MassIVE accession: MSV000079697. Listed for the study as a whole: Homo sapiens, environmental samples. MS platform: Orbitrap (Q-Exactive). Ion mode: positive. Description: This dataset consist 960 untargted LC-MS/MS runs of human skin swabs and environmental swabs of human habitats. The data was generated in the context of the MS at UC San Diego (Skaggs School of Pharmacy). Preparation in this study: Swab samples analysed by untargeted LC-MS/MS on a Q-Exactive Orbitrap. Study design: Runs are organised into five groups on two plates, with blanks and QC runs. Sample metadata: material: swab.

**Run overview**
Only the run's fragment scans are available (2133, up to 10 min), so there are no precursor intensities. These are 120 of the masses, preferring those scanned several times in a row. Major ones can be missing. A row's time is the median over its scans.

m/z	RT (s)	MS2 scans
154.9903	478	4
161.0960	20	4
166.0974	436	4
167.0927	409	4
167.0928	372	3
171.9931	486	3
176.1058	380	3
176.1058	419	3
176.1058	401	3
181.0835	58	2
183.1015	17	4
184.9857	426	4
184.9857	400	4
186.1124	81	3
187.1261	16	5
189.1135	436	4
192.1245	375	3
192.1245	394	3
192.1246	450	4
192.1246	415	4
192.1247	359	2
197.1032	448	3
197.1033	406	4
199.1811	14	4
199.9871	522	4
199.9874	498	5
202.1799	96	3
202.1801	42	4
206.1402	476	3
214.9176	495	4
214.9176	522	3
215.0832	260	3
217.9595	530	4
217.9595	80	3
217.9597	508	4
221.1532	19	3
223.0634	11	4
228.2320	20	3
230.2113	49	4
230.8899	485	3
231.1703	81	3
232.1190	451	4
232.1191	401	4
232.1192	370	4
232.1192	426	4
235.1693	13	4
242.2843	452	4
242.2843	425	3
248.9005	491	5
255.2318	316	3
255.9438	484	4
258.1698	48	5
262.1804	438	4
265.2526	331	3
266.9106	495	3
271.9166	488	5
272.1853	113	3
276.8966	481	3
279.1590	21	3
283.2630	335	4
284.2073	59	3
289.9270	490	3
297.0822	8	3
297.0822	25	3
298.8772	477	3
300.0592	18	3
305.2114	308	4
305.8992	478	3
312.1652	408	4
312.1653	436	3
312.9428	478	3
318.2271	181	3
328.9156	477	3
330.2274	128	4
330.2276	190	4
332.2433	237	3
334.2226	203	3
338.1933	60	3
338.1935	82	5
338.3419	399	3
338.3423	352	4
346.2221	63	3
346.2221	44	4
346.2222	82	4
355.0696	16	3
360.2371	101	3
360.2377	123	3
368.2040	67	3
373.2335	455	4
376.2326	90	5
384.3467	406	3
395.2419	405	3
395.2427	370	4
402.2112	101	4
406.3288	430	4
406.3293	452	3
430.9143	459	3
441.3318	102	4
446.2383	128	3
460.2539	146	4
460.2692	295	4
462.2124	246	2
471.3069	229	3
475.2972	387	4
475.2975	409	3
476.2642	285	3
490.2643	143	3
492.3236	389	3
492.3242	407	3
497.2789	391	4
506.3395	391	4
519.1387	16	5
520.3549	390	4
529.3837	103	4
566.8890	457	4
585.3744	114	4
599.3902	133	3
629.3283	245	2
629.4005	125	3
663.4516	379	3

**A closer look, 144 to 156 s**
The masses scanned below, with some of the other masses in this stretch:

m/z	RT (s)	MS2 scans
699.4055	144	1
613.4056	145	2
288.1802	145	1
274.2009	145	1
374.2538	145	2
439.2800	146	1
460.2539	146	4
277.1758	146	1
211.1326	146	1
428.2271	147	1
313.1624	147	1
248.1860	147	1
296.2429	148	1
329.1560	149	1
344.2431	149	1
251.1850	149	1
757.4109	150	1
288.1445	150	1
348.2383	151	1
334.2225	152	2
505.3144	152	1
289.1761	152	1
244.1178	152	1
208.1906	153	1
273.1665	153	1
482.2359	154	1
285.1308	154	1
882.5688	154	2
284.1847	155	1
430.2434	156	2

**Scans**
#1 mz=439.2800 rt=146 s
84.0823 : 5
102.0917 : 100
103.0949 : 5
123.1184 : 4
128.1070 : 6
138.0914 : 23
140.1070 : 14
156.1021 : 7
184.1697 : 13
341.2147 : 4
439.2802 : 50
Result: Tentative formulas, best first: C23H39N2O6+ 0.65. Assuming C23H39N2O6+: assigned product ions: 184.1697 C11H22NO+, 156.1021 C8H14NO2+, 140.1070 C8H14NO+, 138.0914 C8H12NO+, 128.1070 C7H14NO+, 102.0917 C5H12NO+. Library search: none.

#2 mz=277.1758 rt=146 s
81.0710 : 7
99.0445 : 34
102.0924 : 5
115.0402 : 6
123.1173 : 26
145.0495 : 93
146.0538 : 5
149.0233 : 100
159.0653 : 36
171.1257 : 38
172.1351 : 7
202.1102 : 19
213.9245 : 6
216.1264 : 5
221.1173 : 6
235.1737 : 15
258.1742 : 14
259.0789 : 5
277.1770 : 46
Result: Fragments with one fitting formula: 99.0445 C5H7O2+. No confident formula. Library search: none.

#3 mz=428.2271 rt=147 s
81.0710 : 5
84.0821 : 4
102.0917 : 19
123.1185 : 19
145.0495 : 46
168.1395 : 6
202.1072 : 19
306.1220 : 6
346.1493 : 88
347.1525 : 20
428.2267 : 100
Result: Fragments with one fitting formula: 168.1395 C10H18NO+, 102.0917 C5H12NO+. Tentative formulas, best first: C21H34NO8+ 0.43. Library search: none.

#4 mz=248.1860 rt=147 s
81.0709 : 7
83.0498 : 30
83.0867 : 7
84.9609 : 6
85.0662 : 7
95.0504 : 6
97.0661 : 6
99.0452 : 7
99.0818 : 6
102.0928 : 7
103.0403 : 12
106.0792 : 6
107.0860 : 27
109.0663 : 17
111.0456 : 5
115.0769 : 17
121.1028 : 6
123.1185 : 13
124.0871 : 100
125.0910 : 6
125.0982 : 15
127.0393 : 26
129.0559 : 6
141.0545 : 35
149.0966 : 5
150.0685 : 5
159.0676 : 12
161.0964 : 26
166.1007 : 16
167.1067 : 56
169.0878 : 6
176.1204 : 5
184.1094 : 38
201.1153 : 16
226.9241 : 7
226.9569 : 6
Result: Tentative composition C12H26NO4+. Another ion of the same compound would help confirm this.

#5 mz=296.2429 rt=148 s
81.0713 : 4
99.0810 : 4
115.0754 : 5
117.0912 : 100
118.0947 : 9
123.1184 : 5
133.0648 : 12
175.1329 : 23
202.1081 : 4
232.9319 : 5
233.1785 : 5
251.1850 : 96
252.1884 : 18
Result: C14H34NO5+; most likely C14H30O5 as [M+NH4]+. No structure assigned. Confidence 0.81. Class: Organooxygen compounds. A better scan would help confirm this.
Annotated peaks: m/z 99.0810 C6H11O+; m/z 115.0754 C6H11O2+; m/z 117.0912 C6H13O2+; m/z 251.1850 C12H27O5+ (loss of C2H7N)
Structure candidates for C14H30O5 [M+NH4]+, most likely first: CCOCC(C)OCC(C)OCC(C)OCC(C)O, p=18%; 2-[2-[2-(2-ethoxypropoxy)propoxy]propoxy]propan-1-ol, CCOC(C)COC(C)COC(C)COC(C)CO, p=5%; not listed, p=77%

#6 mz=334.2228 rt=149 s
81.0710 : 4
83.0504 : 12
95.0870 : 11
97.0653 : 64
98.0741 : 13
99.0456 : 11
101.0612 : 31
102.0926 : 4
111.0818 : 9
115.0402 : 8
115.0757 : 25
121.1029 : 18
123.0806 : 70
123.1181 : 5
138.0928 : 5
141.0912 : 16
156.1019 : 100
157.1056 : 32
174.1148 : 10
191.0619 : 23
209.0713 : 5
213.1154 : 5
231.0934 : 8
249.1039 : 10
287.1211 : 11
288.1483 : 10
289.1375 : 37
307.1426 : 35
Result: C16H32NO6+; most likely C16H31NO6 as [M+H]+. No structure assigned. A better scan would help confirm this. Confidence 0.92.
Annotated peaks: m/z 81.0710 C6H9+; m/z 83.0504 C5H7O+; m/z 97.0653 C6H9O+; m/z 102.0926 C5H12NO+; m/z 111.0818 C7H11O+; m/z 115.0402 C5H7O3+; m/z 115.0757 C6H11O2+; m/z 123.0806 C8H11O+; m/z 141.0912 C8H13O2+ (loss of C8H19NO4); m/z 156.1019 C8H14NO2+ (loss of C8H18O4)
Structure candidates for C16H31NO6 [M+H]+, most likely first: O=C(O)CNC(=O)CCCCCCCC(O)C(O)CCCCO (in silico), p=12%; not listed, p=88%

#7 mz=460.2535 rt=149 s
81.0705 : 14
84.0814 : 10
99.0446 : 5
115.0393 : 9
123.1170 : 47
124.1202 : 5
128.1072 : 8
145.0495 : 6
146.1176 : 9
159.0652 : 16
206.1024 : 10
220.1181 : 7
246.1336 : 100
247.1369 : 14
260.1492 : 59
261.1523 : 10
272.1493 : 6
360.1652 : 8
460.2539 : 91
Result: C22H38NO9+; most likely C22H37NO9 as [M+H]+. No structure assigned. A better scan would help confirm this. Confidence 0.74.
Annotated peaks: m/z 81.0705 C6H9+; m/z 84.0814 C5H10N+; m/z 99.0446 C5H7O2+; m/z 115.0393 C5H7O3+; m/z 128.1072 C7H14NO+; m/z 145.0495 C6H9O4+; m/z 146.1176 C7H16NO2+; m/z 159.0652 C7H11O4+; m/z 206.1024 C8H16NO5+; m/z 220.1181 C9H18NO5+; m/z 246.1336 C11H20NO5+; m/z 260.1492 C12H22NO5+; m/z 272.1493 C13H22NO5+ (loss of C9H16O4); m/z 360.1652 C16H26NO8+ (loss of C6H12O); m/z 460.2539 precursor
Structure candidates for C22H37NO9 [M+H]+, most likely first: COC(=O)CCC(=O)OCCOC(=O)CCC(=O)OCCN1C(C)(C)CC(O)CC1(C)C (in silico), p=13%; not listed, p=87%

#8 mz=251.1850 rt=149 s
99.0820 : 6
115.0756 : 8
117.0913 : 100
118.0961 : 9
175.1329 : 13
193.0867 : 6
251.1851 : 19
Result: C12H27O5+; most likely C12H26O5 as [M+H]+. No structure assigned. A better scan would help confirm this. Confidence 0.92.
Annotated peaks: m/z 115.0756 C6H11O2+; m/z 117.0913 C6H13O2+ (loss of C6H14O3); m/z 175.1329 C9H19O3+ (loss of C3H8O2); m/z 251.1851 precursor

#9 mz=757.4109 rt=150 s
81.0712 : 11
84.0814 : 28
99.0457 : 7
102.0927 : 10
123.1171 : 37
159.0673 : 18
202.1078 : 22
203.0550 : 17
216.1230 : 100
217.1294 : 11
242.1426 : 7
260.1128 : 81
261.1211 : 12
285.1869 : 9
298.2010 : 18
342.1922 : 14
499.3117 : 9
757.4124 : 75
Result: Fragments with one fitting formula: 84.0814 C5H10N+. Often a marker: 84.0814 (lysine or pipecolate immonium); isomers are possible. No confident formula. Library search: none.

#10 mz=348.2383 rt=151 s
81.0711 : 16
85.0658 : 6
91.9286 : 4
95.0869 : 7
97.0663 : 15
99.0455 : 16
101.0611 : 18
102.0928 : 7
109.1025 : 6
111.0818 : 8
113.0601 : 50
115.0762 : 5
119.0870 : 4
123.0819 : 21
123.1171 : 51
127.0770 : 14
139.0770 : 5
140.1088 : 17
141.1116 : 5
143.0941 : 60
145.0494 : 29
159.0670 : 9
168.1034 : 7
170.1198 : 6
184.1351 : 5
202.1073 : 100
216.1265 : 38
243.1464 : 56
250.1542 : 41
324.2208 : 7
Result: C17H34NO6+; most likely C17H33NO6 as [M+H]+. No structure assigned. A better scan would help confirm this. Confidence 0.91.
Annotated peaks: m/z 81.0711 C6H9+; m/z 85.0658 C5H9O+; m/z 109.1025 C8H13+; m/z 113.0601 C6H9O2+; m/z 115.0762 C6H11O2+; m/z 145.0494 C6H9O4+; m/z 168.1034 C9H14NO2+; m/z 202.1073 C9H16NO4+ (loss of C8H18O2)

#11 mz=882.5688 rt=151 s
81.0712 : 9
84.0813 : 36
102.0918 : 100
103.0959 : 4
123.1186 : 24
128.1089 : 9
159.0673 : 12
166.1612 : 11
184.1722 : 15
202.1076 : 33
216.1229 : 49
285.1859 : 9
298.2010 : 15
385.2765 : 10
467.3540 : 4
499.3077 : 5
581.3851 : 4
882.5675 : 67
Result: Fragments with one fitting formula: 102.0918 C5H12NO+, 84.0813 C5H10N+. Often a marker: 84.0813 (lysine or pipecolate immonium); isomers are possible. No confident formula. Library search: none.

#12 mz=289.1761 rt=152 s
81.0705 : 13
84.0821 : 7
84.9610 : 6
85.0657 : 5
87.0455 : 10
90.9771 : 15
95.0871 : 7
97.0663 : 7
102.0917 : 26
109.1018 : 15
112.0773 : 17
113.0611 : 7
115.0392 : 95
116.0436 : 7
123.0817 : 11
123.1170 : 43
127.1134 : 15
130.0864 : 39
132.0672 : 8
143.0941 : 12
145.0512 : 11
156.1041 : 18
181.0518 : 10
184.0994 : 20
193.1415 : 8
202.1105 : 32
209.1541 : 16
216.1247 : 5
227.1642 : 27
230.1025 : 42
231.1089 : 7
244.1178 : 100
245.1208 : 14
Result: C13H25N2O5+; most likely C13H24N2O5 as [M+H]+. No structure assigned. A better scan would help confirm this. Confidence 0.72.
Annotated peaks: m/z 81.0705 C6H9+; m/z 85.0657 C5H9O+; m/z 102.0917 C5H12NO+ (loss of C8H13NO4); m/z 109.1018 C8H13+ (loss of C5H12N2O5); m/z 113.0611 C6H9O2+ (loss of C7H16N2O3); m/z 115.0392 C5H7O3+ (loss of C8H18N2O2); m/z 123.0817 C8H11O+ (loss of C5H14N2O4); m/z 130.0864 C6H12NO2+ (loss of C7H13NO3); m/z 184.0994 C12H12N2+•; m/z 202.1105 C12H14N2O+•; m/z 216.1247 C10H18NO4+ (loss of C3H7NO); m/z 230.1025 C10H16NO5+ (loss of C3H9N); m/z 244.1178 C11H18NO5+ (loss of C2H7N)

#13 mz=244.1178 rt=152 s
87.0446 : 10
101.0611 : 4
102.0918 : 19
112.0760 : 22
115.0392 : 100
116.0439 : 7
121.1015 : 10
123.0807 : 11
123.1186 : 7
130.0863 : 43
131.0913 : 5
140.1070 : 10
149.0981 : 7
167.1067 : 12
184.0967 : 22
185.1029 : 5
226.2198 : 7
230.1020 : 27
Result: Tentative composition C11H18NO5+. Confidence 0.82.
Annotated peaks: m/z 87.0446 C4H7O2+ (loss of C7H11NO3); m/z 102.0918 C5H12NO+ (loss of C6H6O4); m/z 112.0760 C6H10NO+ (loss of C5H8O4); m/z 115.0392 C5H7O3+ (loss of C6H11NO2); m/z 121.1015 C9H13+ (loss of C2H5NO5); m/z 123.0807 C8H11O+ (loss of C3H7NO4); m/z 130.0863 C6H12NO2+ (loss of C5H6O3); m/z 140.1070 C8H14NO+ (loss of C3H4O4); m/z 167.1067 C10H15O2+ (loss of CH3NO3); m/z 184.0967 C9H14NO3+ (loss of C2H4O2)
Structure candidates for C11H17NO5 [M+H]+, most likely first: COC(=O)CCC(=O)N1C(=O)OCC1C(C)C, p=16%; not listed, p=84%

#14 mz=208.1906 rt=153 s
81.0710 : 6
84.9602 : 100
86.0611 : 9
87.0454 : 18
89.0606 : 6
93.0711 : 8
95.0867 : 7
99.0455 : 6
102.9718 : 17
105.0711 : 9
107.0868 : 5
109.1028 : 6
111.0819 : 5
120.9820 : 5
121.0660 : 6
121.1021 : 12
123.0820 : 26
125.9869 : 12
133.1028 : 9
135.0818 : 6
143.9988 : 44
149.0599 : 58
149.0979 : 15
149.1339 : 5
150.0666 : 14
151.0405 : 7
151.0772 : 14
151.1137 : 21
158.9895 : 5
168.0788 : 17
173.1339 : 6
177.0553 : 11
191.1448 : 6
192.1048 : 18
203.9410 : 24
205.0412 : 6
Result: Tentative composition C10H26NO3+. The call may need more than this one scan. Much of the strong signal is not assigned to this ion.

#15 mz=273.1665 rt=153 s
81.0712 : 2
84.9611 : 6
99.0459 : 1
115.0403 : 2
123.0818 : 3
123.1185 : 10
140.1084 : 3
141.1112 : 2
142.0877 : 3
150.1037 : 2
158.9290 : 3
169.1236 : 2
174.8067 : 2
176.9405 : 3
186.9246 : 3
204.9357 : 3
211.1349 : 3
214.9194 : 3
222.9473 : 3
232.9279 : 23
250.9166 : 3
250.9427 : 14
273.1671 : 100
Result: Appears at about the same time as scan 8, and together they fit one molecule, C12H26O5, as [M+H]+ there and [M+Na]+ here. Going by this scan only: Likely inorganic or metal-containing ion. Confidence 0.80.

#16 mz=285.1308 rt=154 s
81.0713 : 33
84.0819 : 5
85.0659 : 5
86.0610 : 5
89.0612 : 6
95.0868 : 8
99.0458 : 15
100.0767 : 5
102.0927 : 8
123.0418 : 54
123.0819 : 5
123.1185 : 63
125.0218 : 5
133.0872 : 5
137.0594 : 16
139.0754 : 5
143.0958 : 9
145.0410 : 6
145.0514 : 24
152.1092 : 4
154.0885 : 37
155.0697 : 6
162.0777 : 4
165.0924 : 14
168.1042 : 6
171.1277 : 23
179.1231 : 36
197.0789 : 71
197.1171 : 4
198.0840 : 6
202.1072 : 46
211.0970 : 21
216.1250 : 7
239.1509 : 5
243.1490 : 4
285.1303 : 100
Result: Tentative composition C12H22NaO6+. A better scan would help confirm this.

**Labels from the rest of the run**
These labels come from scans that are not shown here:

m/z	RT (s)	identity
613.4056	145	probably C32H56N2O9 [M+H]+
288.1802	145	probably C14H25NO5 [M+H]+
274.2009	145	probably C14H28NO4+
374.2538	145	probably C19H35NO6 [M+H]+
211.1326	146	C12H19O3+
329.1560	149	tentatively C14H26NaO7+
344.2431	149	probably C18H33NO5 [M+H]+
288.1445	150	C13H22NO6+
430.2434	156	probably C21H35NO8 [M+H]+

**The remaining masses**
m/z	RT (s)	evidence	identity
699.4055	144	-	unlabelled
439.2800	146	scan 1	unlabelled
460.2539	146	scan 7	probably C22H37NO9 [M+H]+
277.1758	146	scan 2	unlabelled
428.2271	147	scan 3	unlabelled
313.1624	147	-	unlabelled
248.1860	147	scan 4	tentatively C12H26NO4+
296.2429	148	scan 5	probably C14H30O5 [M+NH4]+
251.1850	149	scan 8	probably C12H26O5 [M+H]+
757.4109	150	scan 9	unlabelled
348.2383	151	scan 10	probably C17H33NO6 [M+H]+
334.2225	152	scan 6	probably C16H31NO6 [M+H]+
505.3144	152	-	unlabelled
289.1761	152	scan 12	probably C13H24N2O5 [M+H]+
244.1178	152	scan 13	tentatively C11H18NO5+
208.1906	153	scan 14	tentatively C10H26NO3+ (the spectrum may be mixed)
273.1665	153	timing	probably [M+Na]+ of the molecule that gives 251.1850 (C12H26O5)
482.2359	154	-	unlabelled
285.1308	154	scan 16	tentatively C12H22NaO6+
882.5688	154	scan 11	unlabelled
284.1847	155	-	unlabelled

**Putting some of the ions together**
- At 149 s, 2 masses probably come from one molecule, C12H26O5: 251.1850 [M+H]+ and 273.1665 [M+Na]+.